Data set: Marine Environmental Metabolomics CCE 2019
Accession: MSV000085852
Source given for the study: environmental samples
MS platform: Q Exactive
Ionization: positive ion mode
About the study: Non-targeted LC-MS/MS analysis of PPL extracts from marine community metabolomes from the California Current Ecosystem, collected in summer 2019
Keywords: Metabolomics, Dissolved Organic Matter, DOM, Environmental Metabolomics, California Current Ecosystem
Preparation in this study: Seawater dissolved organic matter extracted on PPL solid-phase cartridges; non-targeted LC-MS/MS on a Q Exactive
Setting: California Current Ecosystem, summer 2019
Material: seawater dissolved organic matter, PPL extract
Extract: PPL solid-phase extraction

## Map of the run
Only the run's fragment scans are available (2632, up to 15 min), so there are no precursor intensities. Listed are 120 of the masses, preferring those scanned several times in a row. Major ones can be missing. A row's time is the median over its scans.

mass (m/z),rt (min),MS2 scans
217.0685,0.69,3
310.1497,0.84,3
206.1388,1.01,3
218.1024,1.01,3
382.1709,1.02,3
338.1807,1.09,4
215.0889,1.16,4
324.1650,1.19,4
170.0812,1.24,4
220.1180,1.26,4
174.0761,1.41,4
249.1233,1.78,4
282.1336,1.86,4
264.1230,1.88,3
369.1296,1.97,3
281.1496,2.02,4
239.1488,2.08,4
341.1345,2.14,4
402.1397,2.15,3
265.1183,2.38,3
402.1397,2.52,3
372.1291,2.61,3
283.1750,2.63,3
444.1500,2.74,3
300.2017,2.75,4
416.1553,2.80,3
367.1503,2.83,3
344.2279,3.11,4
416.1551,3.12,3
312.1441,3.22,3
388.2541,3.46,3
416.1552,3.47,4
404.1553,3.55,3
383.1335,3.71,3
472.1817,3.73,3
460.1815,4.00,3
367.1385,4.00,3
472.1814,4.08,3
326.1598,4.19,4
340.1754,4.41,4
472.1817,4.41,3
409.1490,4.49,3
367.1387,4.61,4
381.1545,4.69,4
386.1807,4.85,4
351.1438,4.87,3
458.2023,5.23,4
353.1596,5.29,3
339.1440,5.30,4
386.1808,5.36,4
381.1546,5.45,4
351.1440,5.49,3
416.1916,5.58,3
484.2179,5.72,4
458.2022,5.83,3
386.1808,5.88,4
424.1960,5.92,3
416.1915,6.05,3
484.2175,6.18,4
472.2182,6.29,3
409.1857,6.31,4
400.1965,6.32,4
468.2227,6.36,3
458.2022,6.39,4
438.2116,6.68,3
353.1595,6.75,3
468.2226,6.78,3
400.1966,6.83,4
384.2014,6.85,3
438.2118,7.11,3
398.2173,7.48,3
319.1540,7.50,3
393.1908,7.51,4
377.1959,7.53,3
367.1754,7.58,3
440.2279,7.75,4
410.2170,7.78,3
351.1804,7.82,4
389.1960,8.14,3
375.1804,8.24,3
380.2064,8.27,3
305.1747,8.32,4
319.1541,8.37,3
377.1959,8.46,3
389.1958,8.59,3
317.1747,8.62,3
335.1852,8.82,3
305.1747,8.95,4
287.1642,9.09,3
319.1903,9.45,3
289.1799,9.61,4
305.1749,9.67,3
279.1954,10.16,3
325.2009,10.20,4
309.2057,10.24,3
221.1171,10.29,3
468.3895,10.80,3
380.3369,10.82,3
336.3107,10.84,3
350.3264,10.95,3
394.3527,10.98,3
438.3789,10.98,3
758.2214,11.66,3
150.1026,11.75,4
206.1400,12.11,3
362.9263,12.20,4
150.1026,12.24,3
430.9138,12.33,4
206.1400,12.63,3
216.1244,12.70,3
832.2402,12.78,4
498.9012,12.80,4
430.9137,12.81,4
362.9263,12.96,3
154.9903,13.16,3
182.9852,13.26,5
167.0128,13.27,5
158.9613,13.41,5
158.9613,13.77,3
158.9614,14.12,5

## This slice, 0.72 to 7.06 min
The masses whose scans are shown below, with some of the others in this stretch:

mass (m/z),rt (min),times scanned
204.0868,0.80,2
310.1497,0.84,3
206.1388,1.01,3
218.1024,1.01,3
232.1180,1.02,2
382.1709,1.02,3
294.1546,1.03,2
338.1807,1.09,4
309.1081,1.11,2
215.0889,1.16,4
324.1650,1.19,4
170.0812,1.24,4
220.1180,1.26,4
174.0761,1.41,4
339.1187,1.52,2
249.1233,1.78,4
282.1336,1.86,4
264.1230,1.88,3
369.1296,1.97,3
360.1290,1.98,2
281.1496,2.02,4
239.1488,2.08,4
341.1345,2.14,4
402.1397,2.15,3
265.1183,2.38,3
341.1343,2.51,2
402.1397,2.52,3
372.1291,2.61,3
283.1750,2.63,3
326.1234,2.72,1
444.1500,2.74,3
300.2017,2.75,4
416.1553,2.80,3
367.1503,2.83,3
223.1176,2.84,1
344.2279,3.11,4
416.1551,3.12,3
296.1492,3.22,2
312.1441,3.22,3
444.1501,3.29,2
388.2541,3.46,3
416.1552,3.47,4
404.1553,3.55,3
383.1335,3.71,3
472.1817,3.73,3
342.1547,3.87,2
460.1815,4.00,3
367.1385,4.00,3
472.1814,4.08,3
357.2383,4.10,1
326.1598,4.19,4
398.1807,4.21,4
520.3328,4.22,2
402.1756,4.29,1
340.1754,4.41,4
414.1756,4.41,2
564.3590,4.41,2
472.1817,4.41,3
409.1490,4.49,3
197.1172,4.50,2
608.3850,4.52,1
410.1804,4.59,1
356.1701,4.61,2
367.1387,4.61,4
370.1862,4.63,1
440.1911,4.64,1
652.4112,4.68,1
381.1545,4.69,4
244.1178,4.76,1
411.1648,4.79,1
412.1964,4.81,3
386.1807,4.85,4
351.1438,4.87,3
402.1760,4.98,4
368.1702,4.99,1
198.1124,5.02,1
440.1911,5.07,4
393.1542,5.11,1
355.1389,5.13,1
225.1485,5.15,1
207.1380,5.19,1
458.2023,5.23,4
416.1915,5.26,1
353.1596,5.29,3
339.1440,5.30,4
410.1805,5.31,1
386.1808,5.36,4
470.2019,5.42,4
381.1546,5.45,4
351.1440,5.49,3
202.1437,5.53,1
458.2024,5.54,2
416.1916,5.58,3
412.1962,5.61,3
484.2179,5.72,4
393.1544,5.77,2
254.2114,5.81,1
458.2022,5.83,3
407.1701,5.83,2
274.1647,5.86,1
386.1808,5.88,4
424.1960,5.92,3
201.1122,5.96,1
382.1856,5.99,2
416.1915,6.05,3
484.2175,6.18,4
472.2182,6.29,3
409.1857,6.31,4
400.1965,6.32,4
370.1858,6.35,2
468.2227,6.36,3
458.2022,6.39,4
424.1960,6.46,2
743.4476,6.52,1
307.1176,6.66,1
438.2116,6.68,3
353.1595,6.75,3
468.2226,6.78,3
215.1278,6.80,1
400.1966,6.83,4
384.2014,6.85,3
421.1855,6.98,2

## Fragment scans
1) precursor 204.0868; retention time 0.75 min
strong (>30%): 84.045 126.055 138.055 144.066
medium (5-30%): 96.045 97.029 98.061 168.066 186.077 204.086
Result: Neutral formula C8H15NO6 ([M+H-H2O]+); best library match N-acetylglucosamine, SMILES CC(O)=NC1C(O)OC(CO)C(O)C1O. The isomer N-Acetyl-D-Mannosamine (CC(=O)NC(C=O)C(O)C(O)C(O)CO) fits about as well. Compound class: Organooxygen compounds.
Assigned peaks:
- 84.045 C4H6NO+ (loss of C4H8O4)
- 96.045 C5H6NO+ (loss of C3H8O4)
- 97.029 C5H5O2+ (loss of C3H9NO3)
- 98.061 C5H8NO+ (loss of C3H6O4)
- 126.055 C6H8NO2+ (loss of C2H6O3)
- 138.055 C7H8NO2+
- 144.066 C6H10NO3+ (loss of C2H4O2)
- 168.066 C8H10NO3+ (loss of 2 H2O)
- 186.077 C8H12NO4+ (loss of H2O)
- 204.086 C8H14NO5+ (precursor)

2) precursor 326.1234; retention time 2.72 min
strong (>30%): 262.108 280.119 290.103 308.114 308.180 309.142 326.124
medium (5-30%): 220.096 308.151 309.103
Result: The ion is C15H20NO7+. (p = 1.00).
Assigned peaks:
- 262.108 C14H16NO4+ (loss of CH2O2 + H2O)
- 280.119 C14H18NO5+ (loss of CH2O2)
- 290.103 C15H16NO5+ (loss of 2 H2O)
- 308.114 C15H18NO6+ (loss of H2O)
- 326.124 C15H20NO7+ (precursor)

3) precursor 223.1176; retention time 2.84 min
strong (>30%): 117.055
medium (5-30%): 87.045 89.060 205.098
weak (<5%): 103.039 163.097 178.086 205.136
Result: Ion C9H19O6+, likely [M+H]+ of C9H18O6; structure open. (p = 0.97).
Assigned peaks:
- 87.045 C4H7O2+ (loss of C5H12O4)
- 89.060 C4H9O2+ (loss of C5H10O4)
- 117.055 C5H9O3+ (loss of C4H10O3)

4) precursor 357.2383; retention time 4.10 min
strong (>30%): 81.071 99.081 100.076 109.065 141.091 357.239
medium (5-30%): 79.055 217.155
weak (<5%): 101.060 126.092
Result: The ion is C18H33N2O5+. (p = 0.93).
Assigned peaks:
- 79.055 C6H7+
- 81.071 C6H9+
- 99.081 C6H11O+
- 100.076 C5H10NO+
- 101.060 C5H9O2+
- 109.065 C7H9O+
- 141.091 C8H13O2+
- 217.155 C10H21N2O3+ (loss of C8H12O2)
- 357.239 C18H33N2O5+ (precursor)

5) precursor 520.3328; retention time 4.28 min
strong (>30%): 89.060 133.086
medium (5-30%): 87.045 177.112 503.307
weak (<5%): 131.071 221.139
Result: [M+NH4]+ of undecaethylene glycol (C22H46O12); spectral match. OCCOCCOCCOCCOCCOCCOCCOCCOCCOCCOCCO. (Organic oxygen compounds > Organooxygen compounds).
Assigned peaks:
- 87.045 C4H7O2+
- 89.060 C4H9O2+
- 131.071 C6H11O3+
- 133.086 C6H13O3+
- 177.112 C8H17O4+
- 221.139 C10H21O5+
- 503.307 C22H47O12+ (loss of NH3)

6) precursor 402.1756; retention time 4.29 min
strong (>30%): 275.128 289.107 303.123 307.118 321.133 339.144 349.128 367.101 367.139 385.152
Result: Ion C18H28NO9+, likely [M+NH4]+ of C18H24O9; structure open. (p = 0.99).
Assigned peaks:
- 275.128 C16H19O4+
- 289.107 C16H17O5+
- 303.123 C17H19O5+
- 339.144 C17H23O7+ (loss of CH5NO2)
- 367.139 C18H23O8+ (loss of H2O + NH3)

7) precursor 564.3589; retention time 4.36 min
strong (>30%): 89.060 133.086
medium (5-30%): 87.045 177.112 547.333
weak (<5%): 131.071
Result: C24H50O13, seen as [M+NH4]+. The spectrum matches dodecaethylene glycol, OCCOCCOCCOCCOCCOCCOCCOCCOCCOCCOCCOCCO (MSI level 2). Regioisomers cannot be ruled out by MS2. Compound class: Organic oxygen compounds > Organooxygen compounds.
Assigned peaks:
- 87.045 C4H7O2+
- 89.060 C4H9O2+
- 131.071 C6H11O3+
- 133.086 C6H13O3+
- 177.112 C8H17O4+
- 547.333 C24H51O13+ (loss of NH3)

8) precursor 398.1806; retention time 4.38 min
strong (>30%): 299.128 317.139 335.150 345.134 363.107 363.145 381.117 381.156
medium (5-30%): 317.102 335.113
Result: Ion C19H28NO8+, likely [M+NH4]+ of C19H24O8; structure open. (p = 0.97).
Assigned peaks:
- 299.128 C18H19O4+
- 317.102 C17H17O6+
- 317.139 C18H21O5+
- 335.150 C18H23O6+ (loss of CH5NO2)
- 345.134 C19H21O6+ (loss of 2 H2O + NH3)
- 363.145 C19H23O7+ (loss of H2O + NH3)
- 381.156 C19H25O8+ (loss of NH3)

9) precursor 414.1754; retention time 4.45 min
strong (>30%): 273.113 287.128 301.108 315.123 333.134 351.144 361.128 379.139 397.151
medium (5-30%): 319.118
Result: Ion C19H28NO9+, likely [M+NH4]+ of C19H24O9; structure open. (p = 0.99).
Assigned peaks:
- 273.113 C16H17O4+
- 287.128 C17H19O4+
- 301.108 C17H17O5+
- 315.123 C18H19O5+
- 319.118 C17H19O6+
- 333.134 C18H21O6+
- 351.144 C18H23O7+ (loss of CH5NO2)
- 379.139 C19H23O8+ (loss of H2O + NH3)
- 397.151 C19H25O9+ (loss of NH3)

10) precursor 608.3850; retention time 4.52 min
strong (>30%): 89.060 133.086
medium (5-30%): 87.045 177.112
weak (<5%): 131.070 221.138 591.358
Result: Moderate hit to HO-PEG13-OH, OCCOCCOCCOCCOCCOCCOCCOCCOCCOCCOCCOCCOCCO; C26H54O14 as [M+NH4]+. The formula is firmer than the structure.
Assigned peaks:
- 87.045 C4H7O2+
- 89.060 C4H9O2+
- 133.086 C6H13O3+
- 177.112 C8H17O4+

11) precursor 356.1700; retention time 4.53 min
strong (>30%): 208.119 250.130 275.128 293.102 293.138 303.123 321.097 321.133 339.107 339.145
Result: The ion is C17H26NO7+. (p = 1.00).
Assigned peaks:
- 208.119 C8H18NO5+ (loss of C9H8O2)
- 250.130 C10H20NO6+ (loss of C7H6O)
- 275.128 C16H19O4+
- 293.102 C15H17O6+
- 321.133 C17H21O6+ (loss of H2O + NH3)
- 339.145 C17H23O7+ (loss of NH3)

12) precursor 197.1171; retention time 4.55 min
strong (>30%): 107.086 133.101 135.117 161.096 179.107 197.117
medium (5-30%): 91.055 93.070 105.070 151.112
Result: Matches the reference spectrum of Loliolide. Formula C11H16O3, ion [M+H]+, structure OC1CC(C)(C)C2=CC(=O)OC2(C)C1. Class: Organoheterocyclic compounds / Benzofurans.
Assigned peaks:
- 91.055 C7H7+ (loss of C4H10O3)
- 93.070 C7H9+ (loss of C4H8O3)
- 105.070 C8H9+ (loss of C3H8O3)
- 107.086 C8H11+ (loss of C3H6O3)
- 133.101 C10H13+ (loss of CH2O2 + H2O)
- 135.117 C10H15+ (loss of CH2O3)
- 151.112 C10H15O+ (loss of CH2O2)
- 161.096 C11H13O+ (loss of 2 H2O)
- 179.107 C11H15O2+ (loss of H2O)
- 197.117 C11H17O3+ (precursor)

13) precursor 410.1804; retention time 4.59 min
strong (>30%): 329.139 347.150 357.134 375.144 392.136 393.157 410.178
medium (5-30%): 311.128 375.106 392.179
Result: The ion is C20H28NO8+. (p = 0.97).
Assigned peaks:
- 311.128 C19H19O4+
- 329.139 C19H21O5+
- 347.150 C19H23O6+ (loss of CH5NO2)
- 357.134 C20H21O6+ (loss of 2 H2O + NH3)
- 375.144 C20H23O7+ (loss of H2O + NH3)
- 410.178 C20H28NO8+ (precursor)

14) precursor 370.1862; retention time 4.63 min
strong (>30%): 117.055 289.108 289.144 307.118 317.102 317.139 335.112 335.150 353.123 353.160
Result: Ion C18H28NO7+, likely [M+NH4]+ of C18H24O7; structure open. (p = 0.98).
Assigned peaks:
- 117.055 C5H9O3+
- 289.108 C16H17O5+
- 289.144 C17H21O4+
- 307.118 C16H19O6+
- 317.139 C18H21O5+ (loss of 2 H2O + NH3)
- 335.150 C18H23O6+ (loss of H2O + NH3)
- 353.160 C18H25O7+ (loss of NH3)

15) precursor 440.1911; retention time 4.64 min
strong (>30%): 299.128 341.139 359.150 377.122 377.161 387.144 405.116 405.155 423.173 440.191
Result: Ion C21H30NO9+, likely [M+NH4]+ of C21H26O9; structure open. (p = 0.95).
Assigned peaks:
- 299.128 C18H19O4+
- 341.139 C20H21O5+
- 359.150 C20H23O6+
- 377.161 C20H25O7+ (loss of CH5NO2)
- 387.144 C21H23O7+ (loss of 2 H2O + NH3)
- 405.155 C21H25O8+ (loss of H2O + NH3)
- 440.191 C21H30NO9+ (precursor)

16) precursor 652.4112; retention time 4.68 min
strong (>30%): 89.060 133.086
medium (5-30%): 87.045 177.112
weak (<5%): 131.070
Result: Formula C28H58O15, ion [M+NH4]+. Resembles HO-PEG14-OH (OCCOCCOCCOCCOCCOCCOCCOCCOCCOCCOCCOCCOCCOCCO) but not peak for peak; possibly an isomer.
Assigned peaks:
- 87.045 C4H7O2+
- 89.060 C4H9O2+
- 131.070 C6H11O3+
- 133.086 C6H13O3+
- 177.112 C8H17O4+

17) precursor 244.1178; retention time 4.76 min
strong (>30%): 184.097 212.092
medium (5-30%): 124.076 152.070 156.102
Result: Ion C11H18NO5+, likely [M+H]+ of C11H17NO5; structure open. (p = 0.97). Likely class: Carboxylic acids and derivatives.
Assigned peaks:
- 124.076 C7H10NO+ (loss of C4H8O4)
- 152.070 C8H10NO2+ (loss of C3H8O3)
- 156.102 C8H14NO2+ (loss of C3H4O3)
- 184.097 C9H14NO3+ (loss of C2H4O2)
- 212.092 C10H14NO4+ (loss of CH4O)

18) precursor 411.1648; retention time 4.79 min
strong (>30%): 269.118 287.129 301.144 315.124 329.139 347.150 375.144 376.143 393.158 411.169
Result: Ion C20H27O9+, likely [M+H]+ of C20H26O9; structure open. (p = 0.92).
Assigned peaks:
- 269.118 C17H17O3+
- 287.129 C17H19O4+ (loss of C3H8O5)
- 301.144 C18H21O4+ (loss of C2H6O5)
- 315.124 C18H19O5+
- 329.139 C19H21O5+
- 347.150 C19H23O6+ (loss of CH2O2 + H2O)
- 375.144 C20H23O7+ (loss of 2 H2O)
- 411.169 C20H27O9+ (precursor)

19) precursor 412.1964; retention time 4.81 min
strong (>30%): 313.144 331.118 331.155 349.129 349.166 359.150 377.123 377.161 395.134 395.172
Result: Ion C20H30NO8+, likely [M+NH4]+ of C20H26O8; structure open. (p = 0.97).
Assigned peaks:
- 313.144 C19H21O4+
- 331.155 C19H23O5+
- 349.129 C18H21O7+
- 349.166 C19H25O6+ (loss of CH5NO2)
- 359.150 C20H23O6+ (loss of 2 H2O + NH3)
- 377.161 C20H25O7+ (loss of H2O + NH3)
- 395.172 C20H27O8+ (loss of NH3)

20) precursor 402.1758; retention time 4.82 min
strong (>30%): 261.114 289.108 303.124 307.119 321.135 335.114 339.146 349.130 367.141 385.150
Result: Ion C18H28NO9+, likely [M+NH4]+ of C18H24O9; structure open. (p = 1.00).
Assigned peaks:
- 261.114 C15H17O4+
- 289.108 C16H17O5+
- 303.124 C17H19O5+
- 307.119 C16H19O6+
- 321.135 C17H21O6+
- 335.114 C17H19O7+
- 339.146 C17H23O7+ (loss of CH5NO2)
- 349.130 C18H21O7+ (loss of 2 H2O + NH3)
- 367.141 C18H23O8+ (loss of H2O + NH3)
- 385.150 C18H25O9+ (loss of NH3)

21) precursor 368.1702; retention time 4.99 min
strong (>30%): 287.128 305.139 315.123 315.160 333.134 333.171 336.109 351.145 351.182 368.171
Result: Ion C18H26NO7+, likely [M+NH4]+ of C18H22O7; structure open. (p = 0.99).
Assigned peaks:
- 287.128 C17H19O4+
- 305.139 C17H21O5+ (loss of CH5NO2)
- 315.123 C18H19O5+ (loss of 2 H2O + NH3)
- 333.134 C18H21O6+ (loss of H2O + NH3)
- 351.145 C18H23O7+ (loss of NH3)
- 368.171 C18H26NO7+ (precursor)

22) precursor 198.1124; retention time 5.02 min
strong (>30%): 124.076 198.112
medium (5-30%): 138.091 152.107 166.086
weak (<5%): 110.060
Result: Ion C10H16NO3+, likely [M+H]+ of C10H15NO3; structure open. (p = 0.73).
Assigned peaks:
- 110.060 C6H8NO+ (loss of C4H8O2)
- 124.076 C7H10NO+ (loss of C3H6O2)
- 138.091 C8H12NO+ (loss of C2H4O2)
- 152.107 C9H14NO+ (loss of CH2O2)
- 166.086 C9H12NO2+ (loss of CH4O)
- 198.112 C10H16NO3+ (precursor)

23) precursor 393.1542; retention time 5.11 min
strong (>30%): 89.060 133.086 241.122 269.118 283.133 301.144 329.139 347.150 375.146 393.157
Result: The ion is C20H25O8+. (p = 1.00).
Assigned peaks:
- 89.060 C4H9O2+
- 133.086 C6H13O3+
- 269.118 C17H17O3+ (loss of C3H8O5)
- 283.133 C18H19O3+ (loss of C2H6O5)
- 301.144 C18H21O4+ (loss of C2H4O4)
- 329.139 C19H21O5+ (loss of CH2O2 + H2O)
- 347.150 C19H23O6+ (loss of CH2O2)
- 375.146 C20H23O7+ (loss of H2O)
- 393.157 C20H25O8+ (precursor)

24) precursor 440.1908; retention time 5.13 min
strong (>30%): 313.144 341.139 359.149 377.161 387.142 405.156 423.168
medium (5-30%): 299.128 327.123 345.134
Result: Ion C21H30NO9+, likely [M+NH4]+ of C21H26O9; structure open. (p = 0.94).
Assigned peaks:
- 299.128 C18H19O4+
- 313.144 C19H21O4+
- 341.139 C20H21O5+
- 345.134 C19H21O6+
- 359.149 C20H23O6+
- 377.161 C20H25O7+ (loss of CH5NO2)
- 405.156 C21H25O8+ (loss of H2O + NH3)

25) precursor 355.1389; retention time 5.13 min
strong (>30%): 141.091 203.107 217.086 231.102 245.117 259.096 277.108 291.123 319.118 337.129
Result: Ion C17H23O8+, likely [M+H]+ of C17H22O8; structure open. (p = 0.95).
Ranked candidates for C17H22O8 [M+H]+:
- COC(=O)C1C2(C)C(=O)OC(O)C2(C)C2(O)CCC3(C)OC(=O)CC132: 0.15
- something else: 0.85
Assigned peaks:
- 141.091 C8H13O2+
- 203.107 C13H15O2+ (loss of C4H8O6)
- 217.086 C13H13O3+ (loss of C4H10O5)
- 231.102 C14H15O3+ (loss of C3H8O5)
- 245.117 C15H17O3+ (loss of C2H6O5)
- 277.108 C15H17O5+ (loss of C2H6O3)
- 291.123 C16H19O5+ (loss of CH2O2 + H2O)
- 337.129 C17H21O7+ (loss of H2O)

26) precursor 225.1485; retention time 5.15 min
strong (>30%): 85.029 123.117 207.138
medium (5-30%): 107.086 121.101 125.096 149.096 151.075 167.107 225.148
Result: Ion C13H21O3+, likely [M+H]+ of C13H20O3; structure open. (p = 0.96).
Assigned peaks:
- 85.029 C4H5O2+ (loss of C9H16O)
- 107.086 C8H11+ (loss of C5H10O3)
- 121.101 C9H13+ (loss of C4H8O3)
- 123.117 C9H15+ (loss of C4H6O3)
- 125.096 C8H13O+ (loss of C5H8O2)
- 149.096 C10H13O+ (loss of C3H8O2)
- 151.075 C9H11O2+ (loss of C4H10O)
- 167.107 C10H15O2+ (loss of C3H6O)
- 207.138 C13H19O2+ (loss of H2O)
- 225.148 C13H21O3+ (precursor)

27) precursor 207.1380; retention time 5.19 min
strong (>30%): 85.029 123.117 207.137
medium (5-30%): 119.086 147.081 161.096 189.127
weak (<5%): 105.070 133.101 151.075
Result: Appears at about the same time as scan 26, and the two masses fit one molecule, C13H20O3, as [M+H]+ there and [M+H-H2O]+ here. That would make the ion C13H19O2+.
Assigned peaks:
- 85.029 C4H5O2+ (loss of C9H14)
- 119.086 C9H11+ (loss of C4H8O2)
- 123.117 C9H15+ (loss of C4H4O2)
- 133.101 C10H13+ (loss of C3H6O2)
- 147.081 C10H11O+ (loss of C3H8O)
- 151.075 C9H11O2+ (loss of C4H8)
- 161.096 C11H13O+ (loss of C2H6O)
- 189.127 C13H17O+ (loss of H2O)
- 207.137 C13H19O2+ (precursor)

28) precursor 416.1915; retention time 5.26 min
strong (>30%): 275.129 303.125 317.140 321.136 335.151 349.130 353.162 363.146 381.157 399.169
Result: Ion C19H30NO9+, likely [M+NH4]+ of C19H26O9; structure open. (p = 0.98).
Assigned peaks:
- 275.129 C16H19O4+
- 303.125 C17H19O5+
- 317.140 C18H21O5+
- 335.151 C18H23O6+
- 349.130 C18H21O7+
- 353.162 C18H25O7+ (loss of CH5NO2)
- 363.146 C19H23O7+ (loss of 2 H2O + NH3)
- 381.157 C19H25O8+ (loss of H2O + NH3)

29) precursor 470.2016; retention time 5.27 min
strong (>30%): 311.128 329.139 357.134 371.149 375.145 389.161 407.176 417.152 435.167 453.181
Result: Ion C22H32NO10+, likely [M+NH4]+ of C22H28O10; structure open. (p = 0.93).
Assigned peaks:
- 311.128 C19H19O4+
- 329.139 C19H21O5+
- 357.134 C20H21O6+
- 371.149 C21H23O6+
- 375.145 C20H23O7+
- 389.161 C21H25O7+
- 435.167 C22H27O9+ (loss of H2O + NH3)

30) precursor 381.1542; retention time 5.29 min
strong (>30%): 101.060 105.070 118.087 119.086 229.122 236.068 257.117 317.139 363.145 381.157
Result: Ion C19H25O8+, likely [M+H]+ of C19H24O8; structure open. (p = 0.96).
Assigned peaks:
- 101.060 C5H9O2+
- 105.070 C8H9+
- 119.086 C9H11+
- 229.122 C15H17O2+ (loss of C4H8O6)
- 236.068 C12H12O5+•
- 257.117 C16H17O3+ (loss of C3H8O5)
- 317.139 C18H21O5+ (loss of CH2O2 + H2O)
- 363.145 C19H23O7+ (loss of H2O)
- 381.157 C19H25O8+ (precursor)

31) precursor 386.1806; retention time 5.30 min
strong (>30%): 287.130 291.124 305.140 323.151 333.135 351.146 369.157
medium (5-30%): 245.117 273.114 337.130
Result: Ion C18H28NO8+, likely [M+NH4]+ of C18H24O8; structure open. (p = 0.99).
Assigned peaks:
- 245.117 C15H17O3+
- 273.114 C16H17O4+
- 287.130 C17H19O4+
- 291.124 C16H19O5+
- 305.140 C17H21O5+
- 323.151 C17H23O6+ (loss of CH5NO2)
- 333.135 C18H21O6+ (loss of 2 H2O + NH3)
- 337.130 C17H21O7+
- 351.146 C18H23O7+ (loss of H2O + NH3)
- 369.157 C18H25O8+ (loss of NH3)

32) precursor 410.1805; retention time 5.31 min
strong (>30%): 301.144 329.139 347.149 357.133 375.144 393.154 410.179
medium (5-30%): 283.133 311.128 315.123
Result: The ion is C20H28NO8+. (p = 1.00).
Assigned peaks:
- 283.133 C18H19O3+
- 301.144 C18H21O4+ (loss of C2H7NO4)
- 311.128 C19H19O4+
- 315.123 C18H19O5+
- 329.139 C19H21O5+
- 375.144 C20H23O7+ (loss of H2O + NH3)
- 410.179 C20H28NO8+ (precursor)

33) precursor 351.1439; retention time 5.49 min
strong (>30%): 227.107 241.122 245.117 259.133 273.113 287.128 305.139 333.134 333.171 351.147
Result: Ion C18H23O7+, likely [M+H]+ of C18H22O7; structure open. (p = 0.94).
Assigned peaks:
- 227.107 C15H15O2+ (loss of C3H8O5)
- 241.122 C16H17O2+ (loss of C2H6O5)
- 273.113 C16H17O4+ (loss of C2H6O3)
- 287.128 C17H19O4+ (loss of CH2O2 + H2O)
- 305.139 C17H21O5+ (loss of CH2O2)
- 333.134 C18H21O6+ (loss of H2O)
- 351.147 C18H23O7+ (precursor)

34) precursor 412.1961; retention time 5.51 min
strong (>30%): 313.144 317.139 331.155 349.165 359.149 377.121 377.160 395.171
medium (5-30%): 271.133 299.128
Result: Ion C20H30NO8+, likely [M+NH4]+ of C20H26O8; structure open. (p = 0.98).
Assigned peaks:
- 271.133 C17H19O3+
- 299.128 C18H19O4+
- 313.144 C19H21O4+
- 317.139 C18H21O5+
- 331.155 C19H23O5+
- 349.165 C19H25O6+ (loss of CH5NO2)
- 359.149 C20H23O6+ (loss of 2 H2O + NH3)
- 377.160 C20H25O7+ (loss of H2O + NH3)
- 395.171 C20H27O8+ (loss of NH3)

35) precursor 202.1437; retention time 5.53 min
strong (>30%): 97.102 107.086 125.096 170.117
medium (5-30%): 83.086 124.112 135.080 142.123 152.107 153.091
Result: Ion C10H20NO3+, likely [M+H]+ of C10H19NO3; structure open. (p = 0.99). Likely class: Fatty Acyls.
Ranked candidates for C10H19NO3 [M+H]+:
- methyl 9-amino-9-oxononanoate, COC(=O)CCCCCCCC(N)=O: 0.42
- 10-amino-10-oxodecanoic acid, NC(=O)CCCCCCCCC(=O)O: 0.03
- 8-amino-3,6-dimethyl-8-oxooctanoic acid, CC(CCC(C)CC(=O)O)CC(N)=O: 0.03
- something else: 0.52
Assigned peaks:
- 83.086 C6H11+ (loss of C4H9NO3)
- 97.102 C7H13+ (loss of C3H7NO3)
- 107.086 C8H11+
- 124.112 C8H14N+ (loss of C2H6O3)
- 125.096 C8H13O+ (loss of C2H7NO2)
- 135.080 C9H11O+
- 142.123 C8H16NO+ (loss of C2H4O2)
- 152.107 C9H14NO+
- 153.091 C9H13O2+
- 170.117 C9H16NO2+ (loss of CH4O)

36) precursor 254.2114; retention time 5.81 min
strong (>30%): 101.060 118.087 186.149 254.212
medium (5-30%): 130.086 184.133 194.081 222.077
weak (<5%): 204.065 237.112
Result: The ion is C15H28NO2+. (p = 1.00).
Assigned peaks:
- 101.060 C5H9O2+ (loss of C10H19N)
- 118.087 C5H12NO2+ (loss of C10H16)
- 130.086 C6H12NO2+ (loss of C9H16)
- 184.133 C10H18NO2+ (loss of C5H10)
- 186.149 C10H20NO2+ (loss of C5H8)
- 254.212 C15H28NO2+ (precursor)

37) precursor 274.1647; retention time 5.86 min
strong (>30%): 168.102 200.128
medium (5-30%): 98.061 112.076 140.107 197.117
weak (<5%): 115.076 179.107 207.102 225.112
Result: The ion is C13H24NO5+. (p = 1.00).
Assigned peaks:
- 98.061 C5H8NO+ (loss of C8H16O4)
- 112.076 C6H10NO+ (loss of C7H14O4)
- 140.107 C8H14NO+ (loss of C5H10O4)
- 168.102 C9H14NO2+ (loss of C4H10O3)
- 179.107 C11H15O2+
- 197.117 C11H17O3+ (loss of C2H7NO2)
- 200.128 C10H18NO3+ (loss of C3H6O2)
- 225.112 C12H17O4+

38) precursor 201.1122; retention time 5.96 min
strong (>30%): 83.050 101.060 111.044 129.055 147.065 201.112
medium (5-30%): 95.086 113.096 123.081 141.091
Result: The ion is C10H17O4+. (p = 1.00).
Assigned peaks:
- 83.050 C5H7O+ (loss of C5H10O3)
- 95.086 C7H11+ (loss of C3H6O4)
- 101.060 C5H9O2+ (loss of C5H8O2)
- 111.044 C6H7O2+ (loss of C4H10O2)
- 113.096 C7H13O+ (loss of C3H4O3)
- 123.081 C8H11O+ (loss of C2H6O3)
- 129.055 C6H9O3+ (loss of C4H8O)
- 141.091 C8H13O2+ (loss of C2H4O2)
- 147.065 C6H11O4+ (loss of C4H6)
- 201.112 C10H17O4+ (precursor)

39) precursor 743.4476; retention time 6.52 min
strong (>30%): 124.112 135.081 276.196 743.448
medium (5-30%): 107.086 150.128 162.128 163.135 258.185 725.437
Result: Formula C34H59FN8O9 ([M+H]+), rings plus double bonds: 9. No structure assigned.
Assigned peaks:
- 107.086 C8H11+
- 124.112 C8H14N+
- 135.081 C9H11O+
- 150.128 C10H16N+
- 162.128 C11H16N+
- 163.135 C6H16FN4+
- 725.437 C34H58FN8O8+ (loss of H2O)
- 743.448 C34H60FN8O9+ (precursor)

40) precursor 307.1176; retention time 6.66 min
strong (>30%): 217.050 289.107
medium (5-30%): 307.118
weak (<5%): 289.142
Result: Ion C16H19O6+, likely [M+H]+ of C16H18O6; structure open. (p = 0.91).
Assigned peaks:
- 217.050 C12H9O4+ (loss of C4H10O2)
- 289.107 C16H17O5+ (loss of H2O)
- 307.118 C16H19O6+ (precursor)

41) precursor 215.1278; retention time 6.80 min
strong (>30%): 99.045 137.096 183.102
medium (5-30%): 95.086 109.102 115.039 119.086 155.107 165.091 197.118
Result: The ion is C11H19O4+. (p = 1.00). Likely class: Keto acids and derivatives.
Assigned peaks:
- 95.086 C7H11+ (loss of C4H8O4)
- 99.045 C5H7O2+ (loss of C6H12O2)
- 109.102 C8H13+ (loss of C3H6O4)
- 115.039 C5H7O3+ (loss of C6H12O)
- 119.086 C9H11+
- 137.096 C9H13O+ (loss of C2H6O3)
- 155.107 C9H15O2+ (loss of C2H4O2)
- 165.091 C10H13O2+
- 183.102 C10H15O3+ (loss of CH4O)
- 197.118 C11H17O3+ (loss of H2O)

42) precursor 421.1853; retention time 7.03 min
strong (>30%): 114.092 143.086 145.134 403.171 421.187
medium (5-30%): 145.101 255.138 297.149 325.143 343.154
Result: Ion C22H29O8+, likely [M+H]+ of C22H28O8; structure open. A better scan would help confirm this. (p = 0.86).
Assigned peaks:
- 143.086 C11H11+
- 255.138 C17H19O2+ (loss of C5H10O6)
- 421.187 C22H29O8+ (precursor)

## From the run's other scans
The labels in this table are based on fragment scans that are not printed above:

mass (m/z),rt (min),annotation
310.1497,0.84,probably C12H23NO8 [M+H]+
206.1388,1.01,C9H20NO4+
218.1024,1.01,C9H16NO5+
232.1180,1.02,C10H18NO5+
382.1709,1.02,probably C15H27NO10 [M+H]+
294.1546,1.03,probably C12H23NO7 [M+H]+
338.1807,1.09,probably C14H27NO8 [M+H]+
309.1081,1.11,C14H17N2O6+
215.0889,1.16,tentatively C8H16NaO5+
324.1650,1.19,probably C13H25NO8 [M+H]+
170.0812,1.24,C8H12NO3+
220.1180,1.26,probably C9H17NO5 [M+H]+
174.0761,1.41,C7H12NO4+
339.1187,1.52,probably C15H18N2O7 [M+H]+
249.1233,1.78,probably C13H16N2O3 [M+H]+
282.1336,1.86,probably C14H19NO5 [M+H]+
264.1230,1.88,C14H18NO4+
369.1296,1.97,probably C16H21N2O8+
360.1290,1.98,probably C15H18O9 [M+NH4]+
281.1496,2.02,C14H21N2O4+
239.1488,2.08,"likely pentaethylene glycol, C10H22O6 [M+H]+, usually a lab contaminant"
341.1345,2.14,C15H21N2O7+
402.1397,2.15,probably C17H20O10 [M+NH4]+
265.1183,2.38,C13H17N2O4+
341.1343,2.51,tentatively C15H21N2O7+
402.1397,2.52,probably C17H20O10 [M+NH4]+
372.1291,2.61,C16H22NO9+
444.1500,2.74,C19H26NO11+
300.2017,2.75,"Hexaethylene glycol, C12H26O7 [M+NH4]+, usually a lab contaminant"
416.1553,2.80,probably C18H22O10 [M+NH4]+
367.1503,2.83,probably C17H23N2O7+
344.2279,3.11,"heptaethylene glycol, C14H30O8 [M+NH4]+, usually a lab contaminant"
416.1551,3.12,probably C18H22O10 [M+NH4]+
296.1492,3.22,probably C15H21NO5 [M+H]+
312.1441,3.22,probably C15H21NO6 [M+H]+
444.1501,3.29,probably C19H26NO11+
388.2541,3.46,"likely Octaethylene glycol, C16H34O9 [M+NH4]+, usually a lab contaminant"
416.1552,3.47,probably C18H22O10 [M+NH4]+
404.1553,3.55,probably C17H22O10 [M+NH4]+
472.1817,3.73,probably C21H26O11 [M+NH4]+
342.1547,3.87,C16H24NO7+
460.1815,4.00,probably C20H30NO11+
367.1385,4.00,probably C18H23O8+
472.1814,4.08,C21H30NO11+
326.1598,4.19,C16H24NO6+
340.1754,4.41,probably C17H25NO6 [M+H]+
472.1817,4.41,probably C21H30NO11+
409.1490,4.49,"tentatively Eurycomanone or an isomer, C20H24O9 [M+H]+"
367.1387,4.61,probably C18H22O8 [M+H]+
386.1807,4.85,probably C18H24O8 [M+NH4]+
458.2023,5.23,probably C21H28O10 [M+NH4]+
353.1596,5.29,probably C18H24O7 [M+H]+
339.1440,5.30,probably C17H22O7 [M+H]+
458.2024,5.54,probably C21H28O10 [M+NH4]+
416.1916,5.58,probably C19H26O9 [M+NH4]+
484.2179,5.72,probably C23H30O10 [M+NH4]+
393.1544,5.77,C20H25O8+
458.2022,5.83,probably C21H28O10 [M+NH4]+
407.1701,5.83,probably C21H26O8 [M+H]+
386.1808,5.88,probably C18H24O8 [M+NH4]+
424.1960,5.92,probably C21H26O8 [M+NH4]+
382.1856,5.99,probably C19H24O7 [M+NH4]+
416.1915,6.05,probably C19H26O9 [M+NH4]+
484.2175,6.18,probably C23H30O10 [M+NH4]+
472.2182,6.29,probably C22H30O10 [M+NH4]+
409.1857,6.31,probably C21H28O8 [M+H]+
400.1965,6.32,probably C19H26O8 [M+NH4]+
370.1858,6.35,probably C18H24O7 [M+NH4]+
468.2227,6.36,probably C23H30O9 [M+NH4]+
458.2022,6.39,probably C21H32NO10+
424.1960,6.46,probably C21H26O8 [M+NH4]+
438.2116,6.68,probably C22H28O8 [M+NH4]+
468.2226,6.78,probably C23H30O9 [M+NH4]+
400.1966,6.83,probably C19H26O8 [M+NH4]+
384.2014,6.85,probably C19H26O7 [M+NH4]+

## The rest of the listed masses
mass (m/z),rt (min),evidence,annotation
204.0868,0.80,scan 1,"putatively N-acetylglucosamine or an isomer, C8H15NO6 [M+H-H2O]+"
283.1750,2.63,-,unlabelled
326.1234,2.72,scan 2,C15H20NO7+
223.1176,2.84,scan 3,probably C9H18O6 [M+H]+
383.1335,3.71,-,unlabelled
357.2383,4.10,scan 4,C18H33N2O5+
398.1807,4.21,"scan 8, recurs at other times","probably C19H24O8 [M+NH4]+ (perhaps background, or a peak's tail)"
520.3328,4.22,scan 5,"putatively undecaethylene glycol, C22H46O12 [M+NH4]+, usually a lab contaminant"
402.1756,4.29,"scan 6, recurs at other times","probably C18H24O9 [M+NH4]+ (perhaps background, or a peak's tail)"
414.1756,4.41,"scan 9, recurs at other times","probably C19H24O9 [M+NH4]+ (perhaps background, or a peak's tail)"
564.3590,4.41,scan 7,"putatively dodecaethylene glycol, C24H50O13 [M+NH4]+, usually a lab contaminant"
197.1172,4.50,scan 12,"putatively Loliolide, C11H16O3 [M+H]+"
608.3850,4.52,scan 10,"tentatively HO-PEG13-OH or an isomer, C26H54O14 [M+NH4]+, usually a lab contaminant"
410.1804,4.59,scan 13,C20H28NO8+
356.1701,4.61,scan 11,C17H26NO7+
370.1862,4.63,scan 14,probably C18H24O7 [M+NH4]+
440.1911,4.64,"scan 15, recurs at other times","probably C21H26O9 [M+NH4]+ (perhaps background, or a peak's tail)"
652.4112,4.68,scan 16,"tentatively HO-PEG14-OH or an isomer, C28H58O15 [M+NH4]+, usually a lab contaminant"
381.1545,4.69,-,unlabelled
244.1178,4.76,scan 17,probably C11H17NO5 [M+H]+
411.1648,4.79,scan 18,probably C20H26O9 [M+H]+
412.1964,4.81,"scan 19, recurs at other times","probably C20H26O8 [M+NH4]+ (perhaps background, or a peak's tail)"
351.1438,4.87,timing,probably [M+H-H2O]+ of the molecule that gives 386.1807 (C18H24O8)
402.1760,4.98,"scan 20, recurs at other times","probably C18H24O9 [M+NH4]+ (perhaps background, or a peak's tail)"
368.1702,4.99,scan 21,probably C18H22O7 [M+NH4]+
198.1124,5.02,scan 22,probably C10H15NO3 [M+H]+
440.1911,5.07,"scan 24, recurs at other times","probably C21H26O9 [M+NH4]+ (perhaps background, or a peak's tail)"
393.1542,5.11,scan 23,C20H25O8+
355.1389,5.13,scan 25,probably C17H22O8 [M+H]+
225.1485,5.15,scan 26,probably C13H20O3 [M+H]+
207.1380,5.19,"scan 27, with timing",probably [M+H-H2O]+ of the molecule that gives 225.1485 (C13H20O3)
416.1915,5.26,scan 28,probably C19H26O9 [M+NH4]+
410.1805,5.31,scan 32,C20H28NO8+
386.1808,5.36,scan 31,probably C18H24O8 [M+NH4]+
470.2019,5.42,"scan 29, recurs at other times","probably C22H28O10 [M+NH4]+ (perhaps background, or a peak's tail)"
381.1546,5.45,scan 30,probably C19H24O8 [M+H]+
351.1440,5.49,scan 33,probably C18H22O7 [M+H]+
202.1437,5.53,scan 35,probably C10H19NO3 [M+H]+
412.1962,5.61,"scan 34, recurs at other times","probably C20H26O8 [M+NH4]+ (perhaps background, or a peak's tail)"
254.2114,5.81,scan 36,C15H28NO2+
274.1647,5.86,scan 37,C13H24NO5+
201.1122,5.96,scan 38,C10H17O4+
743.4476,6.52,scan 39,probably C34H59FN8O9 [M+H]+
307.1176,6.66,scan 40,probably C16H18O6 [M+H]+
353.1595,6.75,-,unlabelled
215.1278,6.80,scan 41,C11H19O4+
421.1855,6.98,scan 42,probably C22H28O8 [M+H]+

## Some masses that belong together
- At 4.85 min, 2 masses probably come from one molecule, C18H24O8: 386.1807 [M+NH4]+ and 351.1438 [M+H-H2O]+.
- At 5.15 min, 2 masses probably come from one molecule, C13H20O3: 225.1485 [M+H]+ and 207.1380 [M+H-H2O]+.